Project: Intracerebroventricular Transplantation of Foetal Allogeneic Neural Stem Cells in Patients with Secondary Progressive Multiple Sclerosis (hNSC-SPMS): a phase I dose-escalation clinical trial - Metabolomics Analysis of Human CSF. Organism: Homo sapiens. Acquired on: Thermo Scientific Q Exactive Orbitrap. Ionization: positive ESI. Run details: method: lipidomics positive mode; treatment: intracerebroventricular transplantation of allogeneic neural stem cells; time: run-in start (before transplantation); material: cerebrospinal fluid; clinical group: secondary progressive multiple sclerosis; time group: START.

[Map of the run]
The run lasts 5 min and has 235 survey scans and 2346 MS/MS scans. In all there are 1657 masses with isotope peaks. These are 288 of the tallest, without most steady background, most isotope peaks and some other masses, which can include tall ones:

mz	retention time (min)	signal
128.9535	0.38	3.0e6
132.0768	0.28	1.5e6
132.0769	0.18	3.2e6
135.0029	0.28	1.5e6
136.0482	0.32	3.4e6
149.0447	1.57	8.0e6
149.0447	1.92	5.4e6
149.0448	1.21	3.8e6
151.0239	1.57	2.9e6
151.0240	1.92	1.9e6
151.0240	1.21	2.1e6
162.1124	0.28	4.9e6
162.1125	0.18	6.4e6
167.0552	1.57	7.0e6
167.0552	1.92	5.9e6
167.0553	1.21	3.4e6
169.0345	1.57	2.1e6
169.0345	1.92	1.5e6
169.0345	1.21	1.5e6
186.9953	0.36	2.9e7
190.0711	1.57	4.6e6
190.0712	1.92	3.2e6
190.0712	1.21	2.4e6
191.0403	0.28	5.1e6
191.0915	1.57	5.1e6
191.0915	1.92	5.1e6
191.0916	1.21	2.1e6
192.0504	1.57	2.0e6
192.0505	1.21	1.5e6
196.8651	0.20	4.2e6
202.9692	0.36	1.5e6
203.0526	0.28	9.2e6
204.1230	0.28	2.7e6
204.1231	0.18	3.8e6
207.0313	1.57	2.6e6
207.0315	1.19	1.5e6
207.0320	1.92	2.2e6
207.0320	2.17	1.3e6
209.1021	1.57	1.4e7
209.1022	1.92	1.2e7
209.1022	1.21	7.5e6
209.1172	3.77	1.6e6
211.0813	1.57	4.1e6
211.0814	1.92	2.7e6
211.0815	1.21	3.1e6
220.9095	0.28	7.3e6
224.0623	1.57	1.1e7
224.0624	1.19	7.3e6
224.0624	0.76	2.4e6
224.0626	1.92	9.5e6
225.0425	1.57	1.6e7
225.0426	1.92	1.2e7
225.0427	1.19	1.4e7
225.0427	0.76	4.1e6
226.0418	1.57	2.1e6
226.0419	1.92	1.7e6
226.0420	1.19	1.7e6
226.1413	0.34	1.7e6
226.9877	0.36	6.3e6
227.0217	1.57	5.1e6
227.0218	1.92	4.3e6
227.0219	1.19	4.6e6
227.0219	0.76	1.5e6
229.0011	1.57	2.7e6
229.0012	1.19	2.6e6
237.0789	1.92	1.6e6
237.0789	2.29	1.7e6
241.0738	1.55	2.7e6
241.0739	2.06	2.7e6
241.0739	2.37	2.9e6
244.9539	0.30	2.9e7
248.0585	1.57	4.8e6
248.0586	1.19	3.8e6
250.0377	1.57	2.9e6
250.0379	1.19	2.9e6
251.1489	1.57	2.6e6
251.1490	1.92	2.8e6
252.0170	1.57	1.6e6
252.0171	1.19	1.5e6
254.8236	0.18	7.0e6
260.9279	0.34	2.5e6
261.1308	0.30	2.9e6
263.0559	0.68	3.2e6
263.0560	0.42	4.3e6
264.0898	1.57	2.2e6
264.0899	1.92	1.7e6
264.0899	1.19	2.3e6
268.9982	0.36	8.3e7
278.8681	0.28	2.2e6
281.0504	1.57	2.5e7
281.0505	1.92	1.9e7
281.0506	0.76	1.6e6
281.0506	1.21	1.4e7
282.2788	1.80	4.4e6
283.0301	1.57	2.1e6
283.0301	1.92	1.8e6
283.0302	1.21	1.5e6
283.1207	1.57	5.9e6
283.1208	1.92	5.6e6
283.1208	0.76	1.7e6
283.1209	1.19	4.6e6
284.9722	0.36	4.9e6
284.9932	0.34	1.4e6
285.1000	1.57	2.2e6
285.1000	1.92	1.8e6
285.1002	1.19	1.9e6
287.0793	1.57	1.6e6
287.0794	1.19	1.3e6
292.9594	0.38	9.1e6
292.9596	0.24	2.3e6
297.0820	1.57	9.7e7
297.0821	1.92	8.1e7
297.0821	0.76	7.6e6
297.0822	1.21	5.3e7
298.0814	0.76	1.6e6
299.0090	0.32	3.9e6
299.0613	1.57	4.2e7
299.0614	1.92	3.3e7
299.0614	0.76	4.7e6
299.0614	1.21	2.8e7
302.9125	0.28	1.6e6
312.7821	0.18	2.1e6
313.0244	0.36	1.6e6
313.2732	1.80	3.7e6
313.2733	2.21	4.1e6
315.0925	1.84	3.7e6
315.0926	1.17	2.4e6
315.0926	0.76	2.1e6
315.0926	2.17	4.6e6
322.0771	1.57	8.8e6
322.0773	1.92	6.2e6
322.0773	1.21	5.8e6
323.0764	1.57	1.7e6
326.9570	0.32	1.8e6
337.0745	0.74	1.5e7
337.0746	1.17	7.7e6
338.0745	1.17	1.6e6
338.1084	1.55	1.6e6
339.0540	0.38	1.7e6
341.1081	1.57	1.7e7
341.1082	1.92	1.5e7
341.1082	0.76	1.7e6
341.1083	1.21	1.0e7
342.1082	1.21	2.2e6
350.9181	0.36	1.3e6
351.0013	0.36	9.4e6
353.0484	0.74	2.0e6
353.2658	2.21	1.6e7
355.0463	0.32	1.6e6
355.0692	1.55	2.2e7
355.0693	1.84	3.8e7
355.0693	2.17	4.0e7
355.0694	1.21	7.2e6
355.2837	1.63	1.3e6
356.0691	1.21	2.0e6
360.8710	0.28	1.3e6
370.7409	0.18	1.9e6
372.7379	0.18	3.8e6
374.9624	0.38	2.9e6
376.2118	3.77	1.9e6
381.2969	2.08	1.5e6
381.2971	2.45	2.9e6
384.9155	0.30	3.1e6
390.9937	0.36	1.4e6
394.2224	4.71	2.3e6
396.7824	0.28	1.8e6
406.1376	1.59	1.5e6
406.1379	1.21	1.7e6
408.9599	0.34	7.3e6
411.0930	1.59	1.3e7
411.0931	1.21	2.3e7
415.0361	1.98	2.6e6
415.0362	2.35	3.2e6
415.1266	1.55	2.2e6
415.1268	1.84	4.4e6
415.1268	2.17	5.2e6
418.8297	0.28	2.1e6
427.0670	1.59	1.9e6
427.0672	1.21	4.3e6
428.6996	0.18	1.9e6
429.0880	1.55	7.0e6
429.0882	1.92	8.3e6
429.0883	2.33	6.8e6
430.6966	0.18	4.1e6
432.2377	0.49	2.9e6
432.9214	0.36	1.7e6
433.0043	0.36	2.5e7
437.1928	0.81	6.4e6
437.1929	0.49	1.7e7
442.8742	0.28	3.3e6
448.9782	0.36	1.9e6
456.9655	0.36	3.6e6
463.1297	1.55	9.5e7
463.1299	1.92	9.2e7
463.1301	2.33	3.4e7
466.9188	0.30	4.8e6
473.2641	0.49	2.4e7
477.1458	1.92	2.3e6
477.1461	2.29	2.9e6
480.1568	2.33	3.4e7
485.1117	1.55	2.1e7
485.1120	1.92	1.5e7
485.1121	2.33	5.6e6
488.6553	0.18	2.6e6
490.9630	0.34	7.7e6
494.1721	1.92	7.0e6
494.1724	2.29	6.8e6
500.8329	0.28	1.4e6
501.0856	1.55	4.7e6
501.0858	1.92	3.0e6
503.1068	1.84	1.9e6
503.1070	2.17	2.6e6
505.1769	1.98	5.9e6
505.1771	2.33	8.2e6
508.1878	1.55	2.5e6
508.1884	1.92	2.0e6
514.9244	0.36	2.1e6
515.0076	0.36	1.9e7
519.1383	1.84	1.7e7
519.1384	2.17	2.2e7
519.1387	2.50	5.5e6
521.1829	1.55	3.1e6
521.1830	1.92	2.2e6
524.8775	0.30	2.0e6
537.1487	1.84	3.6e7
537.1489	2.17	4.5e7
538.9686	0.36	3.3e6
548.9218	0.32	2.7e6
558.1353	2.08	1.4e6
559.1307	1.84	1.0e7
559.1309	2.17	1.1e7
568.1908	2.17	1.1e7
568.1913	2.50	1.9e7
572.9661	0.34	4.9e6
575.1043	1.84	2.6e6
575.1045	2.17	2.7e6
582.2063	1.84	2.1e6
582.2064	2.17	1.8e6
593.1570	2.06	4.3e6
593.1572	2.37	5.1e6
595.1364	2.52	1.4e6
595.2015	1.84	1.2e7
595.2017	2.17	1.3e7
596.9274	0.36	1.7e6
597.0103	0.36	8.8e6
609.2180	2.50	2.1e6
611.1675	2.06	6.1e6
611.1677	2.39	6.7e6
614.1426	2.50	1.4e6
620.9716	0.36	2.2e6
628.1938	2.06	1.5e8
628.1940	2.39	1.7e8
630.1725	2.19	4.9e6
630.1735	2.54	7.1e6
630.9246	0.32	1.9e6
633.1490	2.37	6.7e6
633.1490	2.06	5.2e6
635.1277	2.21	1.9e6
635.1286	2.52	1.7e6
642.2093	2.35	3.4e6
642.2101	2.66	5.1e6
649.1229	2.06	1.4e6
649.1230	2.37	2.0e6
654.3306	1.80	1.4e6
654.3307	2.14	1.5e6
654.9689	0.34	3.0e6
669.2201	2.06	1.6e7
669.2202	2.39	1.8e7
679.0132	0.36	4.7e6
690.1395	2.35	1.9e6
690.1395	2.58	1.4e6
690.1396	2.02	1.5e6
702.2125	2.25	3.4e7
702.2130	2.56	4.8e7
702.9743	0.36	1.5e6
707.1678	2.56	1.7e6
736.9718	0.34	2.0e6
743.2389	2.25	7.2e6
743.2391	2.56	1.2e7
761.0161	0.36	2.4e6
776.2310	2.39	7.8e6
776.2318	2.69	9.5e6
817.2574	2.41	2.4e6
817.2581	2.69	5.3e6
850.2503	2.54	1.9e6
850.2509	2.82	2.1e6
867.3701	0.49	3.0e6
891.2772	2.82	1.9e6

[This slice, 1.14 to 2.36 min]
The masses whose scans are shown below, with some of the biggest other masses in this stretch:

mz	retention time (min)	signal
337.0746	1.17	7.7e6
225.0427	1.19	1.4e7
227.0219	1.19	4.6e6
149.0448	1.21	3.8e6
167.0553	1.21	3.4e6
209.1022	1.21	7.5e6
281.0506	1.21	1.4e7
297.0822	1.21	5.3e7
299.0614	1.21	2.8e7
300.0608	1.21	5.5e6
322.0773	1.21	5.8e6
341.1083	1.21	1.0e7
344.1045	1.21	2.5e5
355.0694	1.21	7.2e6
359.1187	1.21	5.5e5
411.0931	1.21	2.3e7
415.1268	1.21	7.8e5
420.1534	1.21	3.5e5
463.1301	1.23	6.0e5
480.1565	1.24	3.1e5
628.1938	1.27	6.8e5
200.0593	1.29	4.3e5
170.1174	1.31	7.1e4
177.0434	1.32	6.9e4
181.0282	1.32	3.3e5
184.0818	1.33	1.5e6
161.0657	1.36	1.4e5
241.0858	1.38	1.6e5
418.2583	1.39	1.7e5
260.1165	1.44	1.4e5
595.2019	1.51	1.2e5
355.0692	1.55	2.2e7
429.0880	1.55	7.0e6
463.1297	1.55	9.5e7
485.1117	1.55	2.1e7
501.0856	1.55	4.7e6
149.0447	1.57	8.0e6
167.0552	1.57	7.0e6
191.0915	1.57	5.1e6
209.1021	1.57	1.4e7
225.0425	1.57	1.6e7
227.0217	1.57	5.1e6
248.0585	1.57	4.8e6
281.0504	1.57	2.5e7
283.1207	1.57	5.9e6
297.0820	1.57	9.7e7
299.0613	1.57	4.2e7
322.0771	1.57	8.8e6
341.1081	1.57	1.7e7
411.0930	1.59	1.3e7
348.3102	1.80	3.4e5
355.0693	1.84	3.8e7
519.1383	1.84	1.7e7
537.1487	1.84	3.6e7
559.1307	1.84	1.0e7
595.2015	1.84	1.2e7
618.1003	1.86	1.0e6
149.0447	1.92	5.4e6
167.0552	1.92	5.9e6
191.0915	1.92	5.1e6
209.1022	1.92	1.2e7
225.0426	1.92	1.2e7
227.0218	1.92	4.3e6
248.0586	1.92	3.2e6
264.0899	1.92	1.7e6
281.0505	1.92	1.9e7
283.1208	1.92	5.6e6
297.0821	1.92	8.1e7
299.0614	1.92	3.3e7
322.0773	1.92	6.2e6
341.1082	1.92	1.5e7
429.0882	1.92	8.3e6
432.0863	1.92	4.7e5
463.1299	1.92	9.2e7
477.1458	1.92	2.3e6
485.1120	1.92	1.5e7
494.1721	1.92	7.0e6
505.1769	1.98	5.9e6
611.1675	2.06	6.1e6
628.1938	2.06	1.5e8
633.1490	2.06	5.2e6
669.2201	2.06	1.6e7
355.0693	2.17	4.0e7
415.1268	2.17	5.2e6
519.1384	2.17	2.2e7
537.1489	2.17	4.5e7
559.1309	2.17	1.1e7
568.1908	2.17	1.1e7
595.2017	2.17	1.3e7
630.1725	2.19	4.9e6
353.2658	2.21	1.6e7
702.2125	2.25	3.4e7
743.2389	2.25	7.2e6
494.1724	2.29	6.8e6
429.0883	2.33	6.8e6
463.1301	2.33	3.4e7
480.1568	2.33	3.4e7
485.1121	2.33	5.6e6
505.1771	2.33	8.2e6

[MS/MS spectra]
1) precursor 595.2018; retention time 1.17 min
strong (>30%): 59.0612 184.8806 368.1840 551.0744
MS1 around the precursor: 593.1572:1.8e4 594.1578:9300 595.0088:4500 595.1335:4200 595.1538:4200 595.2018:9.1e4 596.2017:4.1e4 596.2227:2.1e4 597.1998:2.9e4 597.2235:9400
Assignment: Tentative composition C28H28N8NaO6+.
Peaks:
59.0612: C2H7N2+

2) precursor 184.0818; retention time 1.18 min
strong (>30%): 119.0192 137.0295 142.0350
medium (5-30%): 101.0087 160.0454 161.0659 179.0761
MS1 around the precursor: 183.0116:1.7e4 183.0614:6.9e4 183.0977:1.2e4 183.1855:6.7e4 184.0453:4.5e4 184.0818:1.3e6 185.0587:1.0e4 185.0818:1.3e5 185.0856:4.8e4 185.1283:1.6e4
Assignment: Likely magnesium adduct ion: MgC7H14NO3+.

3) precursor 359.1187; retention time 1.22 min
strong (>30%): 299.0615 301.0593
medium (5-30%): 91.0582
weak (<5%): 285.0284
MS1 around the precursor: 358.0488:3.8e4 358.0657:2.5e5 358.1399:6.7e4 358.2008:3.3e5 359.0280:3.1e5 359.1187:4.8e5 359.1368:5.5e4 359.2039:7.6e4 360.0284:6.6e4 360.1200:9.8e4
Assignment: Reads as siloxane background ion. The spectrum may be mixed.

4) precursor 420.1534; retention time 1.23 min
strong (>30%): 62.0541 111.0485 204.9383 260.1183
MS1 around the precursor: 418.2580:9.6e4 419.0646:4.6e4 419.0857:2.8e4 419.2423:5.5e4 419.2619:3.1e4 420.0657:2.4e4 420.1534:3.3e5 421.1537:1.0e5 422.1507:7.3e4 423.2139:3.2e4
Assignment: Reads as siloxane background ion. This scan alone may not settle the call.

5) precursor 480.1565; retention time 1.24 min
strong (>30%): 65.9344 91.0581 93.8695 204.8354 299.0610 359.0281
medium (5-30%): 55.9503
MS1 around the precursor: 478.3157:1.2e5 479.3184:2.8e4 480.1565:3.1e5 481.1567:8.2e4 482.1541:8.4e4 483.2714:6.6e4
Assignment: Reads as siloxane background ion. This scan alone may not settle the call.

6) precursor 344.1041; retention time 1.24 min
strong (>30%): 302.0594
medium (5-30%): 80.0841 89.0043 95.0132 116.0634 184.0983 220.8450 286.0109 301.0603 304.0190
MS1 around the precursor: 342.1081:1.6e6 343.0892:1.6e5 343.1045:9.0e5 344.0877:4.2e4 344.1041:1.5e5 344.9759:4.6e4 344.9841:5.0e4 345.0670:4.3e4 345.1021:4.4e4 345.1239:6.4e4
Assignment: Neutral losses: C3H6 to 302.0594. Formula: undetermined. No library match.

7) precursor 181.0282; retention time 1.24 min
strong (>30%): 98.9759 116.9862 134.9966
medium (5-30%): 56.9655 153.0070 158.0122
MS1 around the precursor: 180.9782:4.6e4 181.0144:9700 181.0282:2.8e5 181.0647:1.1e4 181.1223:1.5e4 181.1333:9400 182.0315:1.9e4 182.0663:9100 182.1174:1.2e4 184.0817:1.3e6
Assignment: Likely calcium adduct ion: CaC6H9N2O2+.

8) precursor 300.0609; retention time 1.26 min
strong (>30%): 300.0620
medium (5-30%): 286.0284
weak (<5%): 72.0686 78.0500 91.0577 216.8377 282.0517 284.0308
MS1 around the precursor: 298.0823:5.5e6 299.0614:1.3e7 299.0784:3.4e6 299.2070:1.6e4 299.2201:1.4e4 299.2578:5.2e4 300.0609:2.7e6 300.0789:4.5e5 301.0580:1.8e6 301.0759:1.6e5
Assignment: Tentative composition C12H15NO6P+. May be an in-source fragment.

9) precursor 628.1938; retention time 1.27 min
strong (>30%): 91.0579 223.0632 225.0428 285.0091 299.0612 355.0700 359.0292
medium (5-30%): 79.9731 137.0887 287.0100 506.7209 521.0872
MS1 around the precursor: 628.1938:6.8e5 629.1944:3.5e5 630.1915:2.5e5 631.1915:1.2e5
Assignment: Reads as siloxane background ion.

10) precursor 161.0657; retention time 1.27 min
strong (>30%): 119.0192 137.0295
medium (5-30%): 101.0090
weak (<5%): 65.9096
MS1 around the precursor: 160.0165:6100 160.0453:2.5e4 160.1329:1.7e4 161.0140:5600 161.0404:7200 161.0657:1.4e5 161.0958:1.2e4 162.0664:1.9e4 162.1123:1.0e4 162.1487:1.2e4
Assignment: Likely magnesium adduct ion: MgC5H13O4+.

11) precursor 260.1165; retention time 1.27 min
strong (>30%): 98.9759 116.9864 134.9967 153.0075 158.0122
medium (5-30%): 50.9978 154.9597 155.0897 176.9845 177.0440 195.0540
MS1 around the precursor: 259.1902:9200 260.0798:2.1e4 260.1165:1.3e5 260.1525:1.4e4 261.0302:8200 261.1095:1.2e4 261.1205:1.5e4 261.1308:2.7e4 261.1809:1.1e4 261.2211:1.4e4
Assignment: Likely calcium adduct ion: CaC10H22NO4+.

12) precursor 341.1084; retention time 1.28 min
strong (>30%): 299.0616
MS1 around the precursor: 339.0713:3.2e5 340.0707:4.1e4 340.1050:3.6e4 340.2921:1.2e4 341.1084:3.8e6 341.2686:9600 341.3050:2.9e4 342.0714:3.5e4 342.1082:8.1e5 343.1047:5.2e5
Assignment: Reads as siloxane background ion.

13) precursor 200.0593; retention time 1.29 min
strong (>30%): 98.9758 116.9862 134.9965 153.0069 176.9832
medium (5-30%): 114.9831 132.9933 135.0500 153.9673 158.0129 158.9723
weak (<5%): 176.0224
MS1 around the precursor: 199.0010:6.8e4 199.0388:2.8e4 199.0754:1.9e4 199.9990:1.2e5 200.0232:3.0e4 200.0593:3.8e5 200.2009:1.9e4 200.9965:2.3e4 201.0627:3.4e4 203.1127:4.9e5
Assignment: Likely calcium adduct ion: CaC8H13N2Na+.

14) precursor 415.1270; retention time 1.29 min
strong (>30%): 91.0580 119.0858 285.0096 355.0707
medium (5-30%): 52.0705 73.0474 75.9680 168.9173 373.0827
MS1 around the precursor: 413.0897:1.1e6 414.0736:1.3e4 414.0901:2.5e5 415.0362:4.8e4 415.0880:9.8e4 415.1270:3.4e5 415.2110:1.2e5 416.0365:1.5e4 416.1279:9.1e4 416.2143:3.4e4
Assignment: Reads as siloxane background ion.

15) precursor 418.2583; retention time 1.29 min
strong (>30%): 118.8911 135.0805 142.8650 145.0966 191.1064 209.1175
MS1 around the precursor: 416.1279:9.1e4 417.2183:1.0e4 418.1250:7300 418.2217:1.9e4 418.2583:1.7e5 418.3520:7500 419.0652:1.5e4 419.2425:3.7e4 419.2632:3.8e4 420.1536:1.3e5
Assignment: Tentative composition C24H36NO5+. Likely class: Benzene and substituted derivatives.
Peaks:
209.1175: C12H17O3+
191.1064: C12H15O2+
135.0805: C9H11O+
Ranked candidates for C24H32O5 [M+NH4]+:
CC(C)OCC(O)COc1ccc(C(C)(C)c2ccc(OCC3CO3)cc2)cc1 (in silico): 14%
other: 86%

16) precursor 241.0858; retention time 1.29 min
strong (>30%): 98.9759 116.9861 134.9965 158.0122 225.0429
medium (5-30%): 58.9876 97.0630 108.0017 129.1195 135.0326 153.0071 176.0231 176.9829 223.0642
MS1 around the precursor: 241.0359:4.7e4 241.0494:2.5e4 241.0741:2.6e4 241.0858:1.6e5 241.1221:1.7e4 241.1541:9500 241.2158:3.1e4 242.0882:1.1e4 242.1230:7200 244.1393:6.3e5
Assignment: Likely calcium adduct ion: CaC9H17N2O3+. The spectrum may be mixed.

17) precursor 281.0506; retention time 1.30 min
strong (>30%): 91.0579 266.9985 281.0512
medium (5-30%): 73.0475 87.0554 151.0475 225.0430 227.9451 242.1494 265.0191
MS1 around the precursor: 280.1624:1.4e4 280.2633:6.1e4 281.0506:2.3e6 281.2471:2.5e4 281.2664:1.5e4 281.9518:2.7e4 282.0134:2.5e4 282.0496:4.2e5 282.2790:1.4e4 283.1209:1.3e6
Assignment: Reads as siloxane background ion.

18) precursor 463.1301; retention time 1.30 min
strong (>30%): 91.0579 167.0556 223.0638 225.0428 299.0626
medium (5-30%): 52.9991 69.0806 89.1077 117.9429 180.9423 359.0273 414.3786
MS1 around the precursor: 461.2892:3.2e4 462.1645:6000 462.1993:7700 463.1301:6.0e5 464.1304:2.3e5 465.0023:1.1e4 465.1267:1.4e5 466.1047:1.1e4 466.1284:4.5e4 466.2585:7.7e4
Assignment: Reads as siloxane background ion.

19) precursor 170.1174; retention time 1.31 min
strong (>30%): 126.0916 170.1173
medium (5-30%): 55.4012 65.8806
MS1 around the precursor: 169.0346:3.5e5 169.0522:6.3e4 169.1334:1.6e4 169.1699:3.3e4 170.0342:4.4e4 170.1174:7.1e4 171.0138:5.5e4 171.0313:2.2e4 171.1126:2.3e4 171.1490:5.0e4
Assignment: The ion is C9H16NO2+. This scan alone may not settle the call. The spectrum may be mixed.
Peaks:
170.1173: C9H16NO2+ precursor
126.0916: C7H12NO+

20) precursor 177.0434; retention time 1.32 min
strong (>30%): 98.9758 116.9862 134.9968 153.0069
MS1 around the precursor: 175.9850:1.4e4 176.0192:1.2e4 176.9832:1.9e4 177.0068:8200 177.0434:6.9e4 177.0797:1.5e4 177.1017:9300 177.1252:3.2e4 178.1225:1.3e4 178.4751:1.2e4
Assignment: Likely calcium adduct ion: CaC5H13O4+. The spectrum may be mixed.

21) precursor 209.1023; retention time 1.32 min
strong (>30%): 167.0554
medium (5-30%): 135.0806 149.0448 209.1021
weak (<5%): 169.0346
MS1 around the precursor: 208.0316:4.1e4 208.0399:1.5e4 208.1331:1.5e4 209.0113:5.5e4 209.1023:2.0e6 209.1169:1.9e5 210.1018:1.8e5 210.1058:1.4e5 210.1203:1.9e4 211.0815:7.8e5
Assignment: Tentative composition C8H17O6+.
Peaks:
209.1021: C8H17O6+ precursor
167.0554: C5H11O6+
149.0448: C5H9O5+
Ranked candidates for C8H16O6 [M+H]+:
propan-2-yl (2S,3R,4R)-2,3,4,5-tetrahydroxypentanoate, CC(C)OC(=O)C(O)C(O)C(O)CO: 19%
other: 81%

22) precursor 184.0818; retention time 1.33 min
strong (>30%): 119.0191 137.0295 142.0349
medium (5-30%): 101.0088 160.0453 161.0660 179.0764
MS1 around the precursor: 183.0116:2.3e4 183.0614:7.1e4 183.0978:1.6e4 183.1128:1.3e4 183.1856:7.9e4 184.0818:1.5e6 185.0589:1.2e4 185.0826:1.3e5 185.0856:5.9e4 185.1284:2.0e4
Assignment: Likely magnesium adduct ion: MgC7H14NO3+.

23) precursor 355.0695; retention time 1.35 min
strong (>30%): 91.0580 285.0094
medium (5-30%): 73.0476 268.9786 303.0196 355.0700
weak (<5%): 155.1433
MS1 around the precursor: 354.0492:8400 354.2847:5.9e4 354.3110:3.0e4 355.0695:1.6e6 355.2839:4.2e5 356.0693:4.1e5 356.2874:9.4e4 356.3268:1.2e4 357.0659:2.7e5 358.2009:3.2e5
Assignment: Reads as siloxane background ion.

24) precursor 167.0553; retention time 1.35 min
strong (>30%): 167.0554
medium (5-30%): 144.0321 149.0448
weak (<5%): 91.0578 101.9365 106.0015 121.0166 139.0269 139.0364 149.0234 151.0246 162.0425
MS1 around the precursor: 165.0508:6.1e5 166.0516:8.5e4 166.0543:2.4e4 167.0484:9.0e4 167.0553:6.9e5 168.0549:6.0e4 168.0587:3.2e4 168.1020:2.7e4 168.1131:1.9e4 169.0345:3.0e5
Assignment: Elutes with scan 21, whose fragments include this mass, so it may be a piece broken off in the ion source. Going by this scan only: Tentatively Xylonic acid, O=C(O)C(O)C(O)C(O)CO (C5H10O6, [M+H]+).

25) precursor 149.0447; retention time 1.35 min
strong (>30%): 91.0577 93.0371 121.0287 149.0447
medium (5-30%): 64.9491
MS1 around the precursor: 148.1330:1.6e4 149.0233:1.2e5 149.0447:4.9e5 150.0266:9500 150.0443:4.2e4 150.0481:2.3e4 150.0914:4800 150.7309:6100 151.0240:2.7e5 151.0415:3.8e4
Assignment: Elutes with scan 24, whose fragments include this mass, so it may be a piece broken off in the ion source. From this scan alone: The ion is C5H9O5+. This ion alone may not settle the call.

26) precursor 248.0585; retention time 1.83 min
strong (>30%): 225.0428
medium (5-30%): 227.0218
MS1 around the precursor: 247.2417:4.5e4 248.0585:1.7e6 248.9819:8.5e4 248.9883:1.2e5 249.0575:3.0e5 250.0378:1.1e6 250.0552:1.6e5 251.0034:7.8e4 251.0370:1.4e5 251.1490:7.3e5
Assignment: Reads as siloxane background ion.

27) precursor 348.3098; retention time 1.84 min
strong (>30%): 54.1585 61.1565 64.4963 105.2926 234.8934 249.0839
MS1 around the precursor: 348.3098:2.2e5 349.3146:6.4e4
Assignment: Tentative composition C19H42NO4+. This ion alone may not settle the call. Much of the strong signal is not assigned to this ion.

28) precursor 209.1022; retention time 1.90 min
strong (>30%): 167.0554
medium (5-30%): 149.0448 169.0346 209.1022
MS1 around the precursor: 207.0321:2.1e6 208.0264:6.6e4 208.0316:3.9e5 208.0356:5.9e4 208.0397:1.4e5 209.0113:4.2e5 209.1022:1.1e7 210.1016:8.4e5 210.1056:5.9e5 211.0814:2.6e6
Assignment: Tentative composition C8H17O6+.
Peaks:
209.1022: C8H17O6+ precursor
167.0554: C5H11O6+
149.0448: C5H9O5+
Ranked candidates for C8H16O6 [M+H]+:
propan-2-yl (2S,3R,4R)-2,3,4,5-tetrahydroxypentanoate, CC(C)OC(=O)C(O)C(O)C(O)CO: 19%
other: 81%

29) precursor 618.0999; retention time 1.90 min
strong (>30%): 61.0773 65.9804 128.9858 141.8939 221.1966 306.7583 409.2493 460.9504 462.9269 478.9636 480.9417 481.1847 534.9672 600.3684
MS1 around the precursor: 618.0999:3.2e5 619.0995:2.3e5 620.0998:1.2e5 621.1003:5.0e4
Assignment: Reads as inorganic or metal-containing ion.

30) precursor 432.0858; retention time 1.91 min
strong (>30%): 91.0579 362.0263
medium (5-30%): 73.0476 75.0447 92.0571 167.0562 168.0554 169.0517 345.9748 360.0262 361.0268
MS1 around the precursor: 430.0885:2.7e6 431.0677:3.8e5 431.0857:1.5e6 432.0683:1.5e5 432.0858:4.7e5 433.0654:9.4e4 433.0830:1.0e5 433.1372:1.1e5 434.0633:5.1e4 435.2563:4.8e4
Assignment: Ranked ion formulas (unconfirmed): C19H18N3O7S+ 0.29. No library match.

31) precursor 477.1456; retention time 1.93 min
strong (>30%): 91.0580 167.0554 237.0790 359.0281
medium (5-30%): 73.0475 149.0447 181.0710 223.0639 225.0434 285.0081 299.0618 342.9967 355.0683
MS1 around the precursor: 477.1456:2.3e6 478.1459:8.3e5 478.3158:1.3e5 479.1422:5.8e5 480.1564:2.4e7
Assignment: Reads as siloxane background ion.

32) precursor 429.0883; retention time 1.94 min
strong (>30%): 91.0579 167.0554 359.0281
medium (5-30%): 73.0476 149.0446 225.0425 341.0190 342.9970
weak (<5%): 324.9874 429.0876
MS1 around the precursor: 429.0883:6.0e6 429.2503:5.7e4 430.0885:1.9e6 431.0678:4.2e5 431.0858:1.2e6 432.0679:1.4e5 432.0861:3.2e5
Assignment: Reads as siloxane background ion.

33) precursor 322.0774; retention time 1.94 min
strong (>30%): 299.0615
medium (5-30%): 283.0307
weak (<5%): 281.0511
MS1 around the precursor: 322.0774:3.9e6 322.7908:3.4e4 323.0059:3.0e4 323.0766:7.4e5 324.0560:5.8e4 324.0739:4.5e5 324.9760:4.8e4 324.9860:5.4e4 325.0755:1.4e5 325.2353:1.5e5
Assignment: Reads as siloxane background ion.

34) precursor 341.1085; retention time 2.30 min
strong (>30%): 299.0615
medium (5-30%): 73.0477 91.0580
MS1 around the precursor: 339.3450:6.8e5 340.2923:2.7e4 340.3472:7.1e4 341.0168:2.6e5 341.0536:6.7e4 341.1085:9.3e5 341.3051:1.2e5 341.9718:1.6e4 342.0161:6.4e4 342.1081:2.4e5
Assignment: Reads as siloxane background ion.

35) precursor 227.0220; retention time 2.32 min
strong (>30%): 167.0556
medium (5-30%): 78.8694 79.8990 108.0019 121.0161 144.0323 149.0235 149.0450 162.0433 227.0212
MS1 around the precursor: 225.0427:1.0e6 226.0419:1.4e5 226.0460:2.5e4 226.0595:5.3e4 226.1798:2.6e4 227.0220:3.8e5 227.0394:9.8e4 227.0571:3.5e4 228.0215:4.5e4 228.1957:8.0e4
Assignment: Reads as siloxane background ion.

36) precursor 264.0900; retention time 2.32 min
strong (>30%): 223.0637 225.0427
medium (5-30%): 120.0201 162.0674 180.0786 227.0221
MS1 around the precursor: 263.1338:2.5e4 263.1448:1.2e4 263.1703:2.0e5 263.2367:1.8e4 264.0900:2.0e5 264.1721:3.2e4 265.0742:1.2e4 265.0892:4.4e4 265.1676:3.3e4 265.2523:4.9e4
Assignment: Reads as siloxane background ion.

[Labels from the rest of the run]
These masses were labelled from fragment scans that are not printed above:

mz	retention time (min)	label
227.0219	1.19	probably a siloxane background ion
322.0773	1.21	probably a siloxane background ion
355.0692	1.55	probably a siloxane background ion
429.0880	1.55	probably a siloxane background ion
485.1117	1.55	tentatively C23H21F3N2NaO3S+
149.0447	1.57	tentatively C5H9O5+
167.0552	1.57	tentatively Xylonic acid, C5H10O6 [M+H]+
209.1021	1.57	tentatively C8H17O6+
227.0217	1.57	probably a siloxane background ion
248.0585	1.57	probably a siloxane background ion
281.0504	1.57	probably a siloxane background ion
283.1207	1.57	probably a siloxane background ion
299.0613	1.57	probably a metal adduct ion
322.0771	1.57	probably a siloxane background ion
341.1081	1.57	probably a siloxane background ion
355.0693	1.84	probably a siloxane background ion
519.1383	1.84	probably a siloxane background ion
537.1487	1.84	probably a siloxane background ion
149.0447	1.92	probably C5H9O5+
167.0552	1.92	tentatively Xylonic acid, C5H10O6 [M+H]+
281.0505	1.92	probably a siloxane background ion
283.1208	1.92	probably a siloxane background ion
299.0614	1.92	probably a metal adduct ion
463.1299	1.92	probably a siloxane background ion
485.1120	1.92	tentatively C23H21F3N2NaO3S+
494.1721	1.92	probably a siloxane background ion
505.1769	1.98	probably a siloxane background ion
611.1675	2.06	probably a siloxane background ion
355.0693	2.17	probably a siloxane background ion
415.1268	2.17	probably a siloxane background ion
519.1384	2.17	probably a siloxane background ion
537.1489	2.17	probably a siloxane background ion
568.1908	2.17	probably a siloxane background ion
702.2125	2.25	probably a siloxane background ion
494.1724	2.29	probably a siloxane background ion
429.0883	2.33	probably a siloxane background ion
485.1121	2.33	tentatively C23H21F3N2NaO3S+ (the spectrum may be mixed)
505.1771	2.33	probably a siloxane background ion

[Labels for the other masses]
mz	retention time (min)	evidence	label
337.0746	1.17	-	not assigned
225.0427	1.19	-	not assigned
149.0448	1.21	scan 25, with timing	C5H9O5+, probably an in-source fragment of the molecule that gives 167.0553 (tentatively Xylonic acid)
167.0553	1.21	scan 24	tentatively Xylonic acid, C5H10O6 [M+H]+
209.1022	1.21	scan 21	tentatively C8H17O6+
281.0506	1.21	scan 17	probably a siloxane background ion
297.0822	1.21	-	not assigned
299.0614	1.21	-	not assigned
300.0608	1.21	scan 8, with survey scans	probably an isotope peak of 299.0614, and not the ion that its scan alone suggests
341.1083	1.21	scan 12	probably a siloxane background ion
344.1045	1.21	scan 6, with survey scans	probably an isotope peak of 342.1082
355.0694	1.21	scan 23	probably a siloxane background ion
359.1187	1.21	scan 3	probably a siloxane background ion
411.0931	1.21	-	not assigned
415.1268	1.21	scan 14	probably a siloxane background ion
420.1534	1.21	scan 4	probably a siloxane background ion
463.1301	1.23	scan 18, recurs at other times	probably a siloxane background ion (perhaps background, or a peak's tail)
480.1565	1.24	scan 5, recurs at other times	probably a siloxane background ion (perhaps background, or a peak's tail)
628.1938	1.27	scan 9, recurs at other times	probably a siloxane background ion (perhaps background, or a peak's tail)
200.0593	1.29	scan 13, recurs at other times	probably a calcium adduct ion (perhaps background, or a peak's tail)
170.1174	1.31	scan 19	probably C9H16NO2+ (the spectrum may be mixed)
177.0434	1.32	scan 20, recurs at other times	probably a calcium adduct ion (perhaps background, or a peak's tail)
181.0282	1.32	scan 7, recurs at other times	probably a calcium adduct ion (perhaps background, or a peak's tail)
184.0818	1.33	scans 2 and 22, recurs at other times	probably a magnesium adduct ion (perhaps background, or a peak's tail)
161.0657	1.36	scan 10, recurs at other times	probably a magnesium adduct ion (perhaps background, or a peak's tail)
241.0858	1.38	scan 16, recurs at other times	probably a calcium adduct ion (perhaps background, or a peak's tail)
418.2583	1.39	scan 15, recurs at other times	tentatively C24H36NO5+ (perhaps background, or a peak's tail)
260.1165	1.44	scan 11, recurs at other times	probably a calcium adduct ion (perhaps background, or a peak's tail)
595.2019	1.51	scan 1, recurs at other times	tentatively C28H28N8NaO6+ (perhaps background, or a peak's tail)
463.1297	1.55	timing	probably [M+H]+ of the molecule that gives 485.1117 (tentatively C23H21F3N2O3S)
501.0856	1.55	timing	probably [M+K]+ of the molecule that gives 485.1117 (tentatively C23H21F3N2O3S)
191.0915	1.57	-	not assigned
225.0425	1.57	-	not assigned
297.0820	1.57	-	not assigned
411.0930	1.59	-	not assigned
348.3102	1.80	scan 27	tentatively C19H42NO4+ (the spectrum may be mixed)
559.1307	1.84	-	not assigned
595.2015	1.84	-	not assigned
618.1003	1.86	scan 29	probably an inorganic or metal-containing ion
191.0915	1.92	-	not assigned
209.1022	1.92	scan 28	tentatively C8H17O6+
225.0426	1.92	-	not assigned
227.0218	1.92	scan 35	probably a siloxane background ion
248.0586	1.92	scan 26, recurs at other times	probably a siloxane background ion (perhaps background, or a peak's tail)
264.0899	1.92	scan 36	probably a siloxane background ion
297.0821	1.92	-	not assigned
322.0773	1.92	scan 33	probably a siloxane background ion
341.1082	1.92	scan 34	probably a siloxane background ion
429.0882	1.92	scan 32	probably a siloxane background ion
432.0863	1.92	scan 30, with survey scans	probably an isotope peak of 429.0882
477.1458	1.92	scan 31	probably a siloxane background ion
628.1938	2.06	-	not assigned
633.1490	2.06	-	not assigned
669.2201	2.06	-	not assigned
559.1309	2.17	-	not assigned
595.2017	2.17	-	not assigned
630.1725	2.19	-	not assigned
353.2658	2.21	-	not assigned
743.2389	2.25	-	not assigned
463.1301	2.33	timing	probably [M+H]+ of the molecule that gives 485.1121 (tentatively C23H21F3N2O3S)
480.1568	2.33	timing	probably [M+NH4]+ of the molecule that gives 485.1121 (tentatively C23H21F3N2O3S)

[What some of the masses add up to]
- At 1.21 min, 2 masses probably come from one molecule, tentatively Xylonic acid (C5H10O6): 167.0553 [M+H]+ and 149.0448 fragment.
- At 1.55 min, 3 masses probably come from one molecule, C23H21F3N2O3S: 485.1117 [M+Na]+, 463.1297 [M+H]+ and 501.0856 [M+K]+.
- At 2.33 min, 3 masses probably come from one molecule, C23H21F3N2O3S: 485.1121 [M+Na]+, 463.1301 [M+H]+ and 480.1568 [M+NH4]+.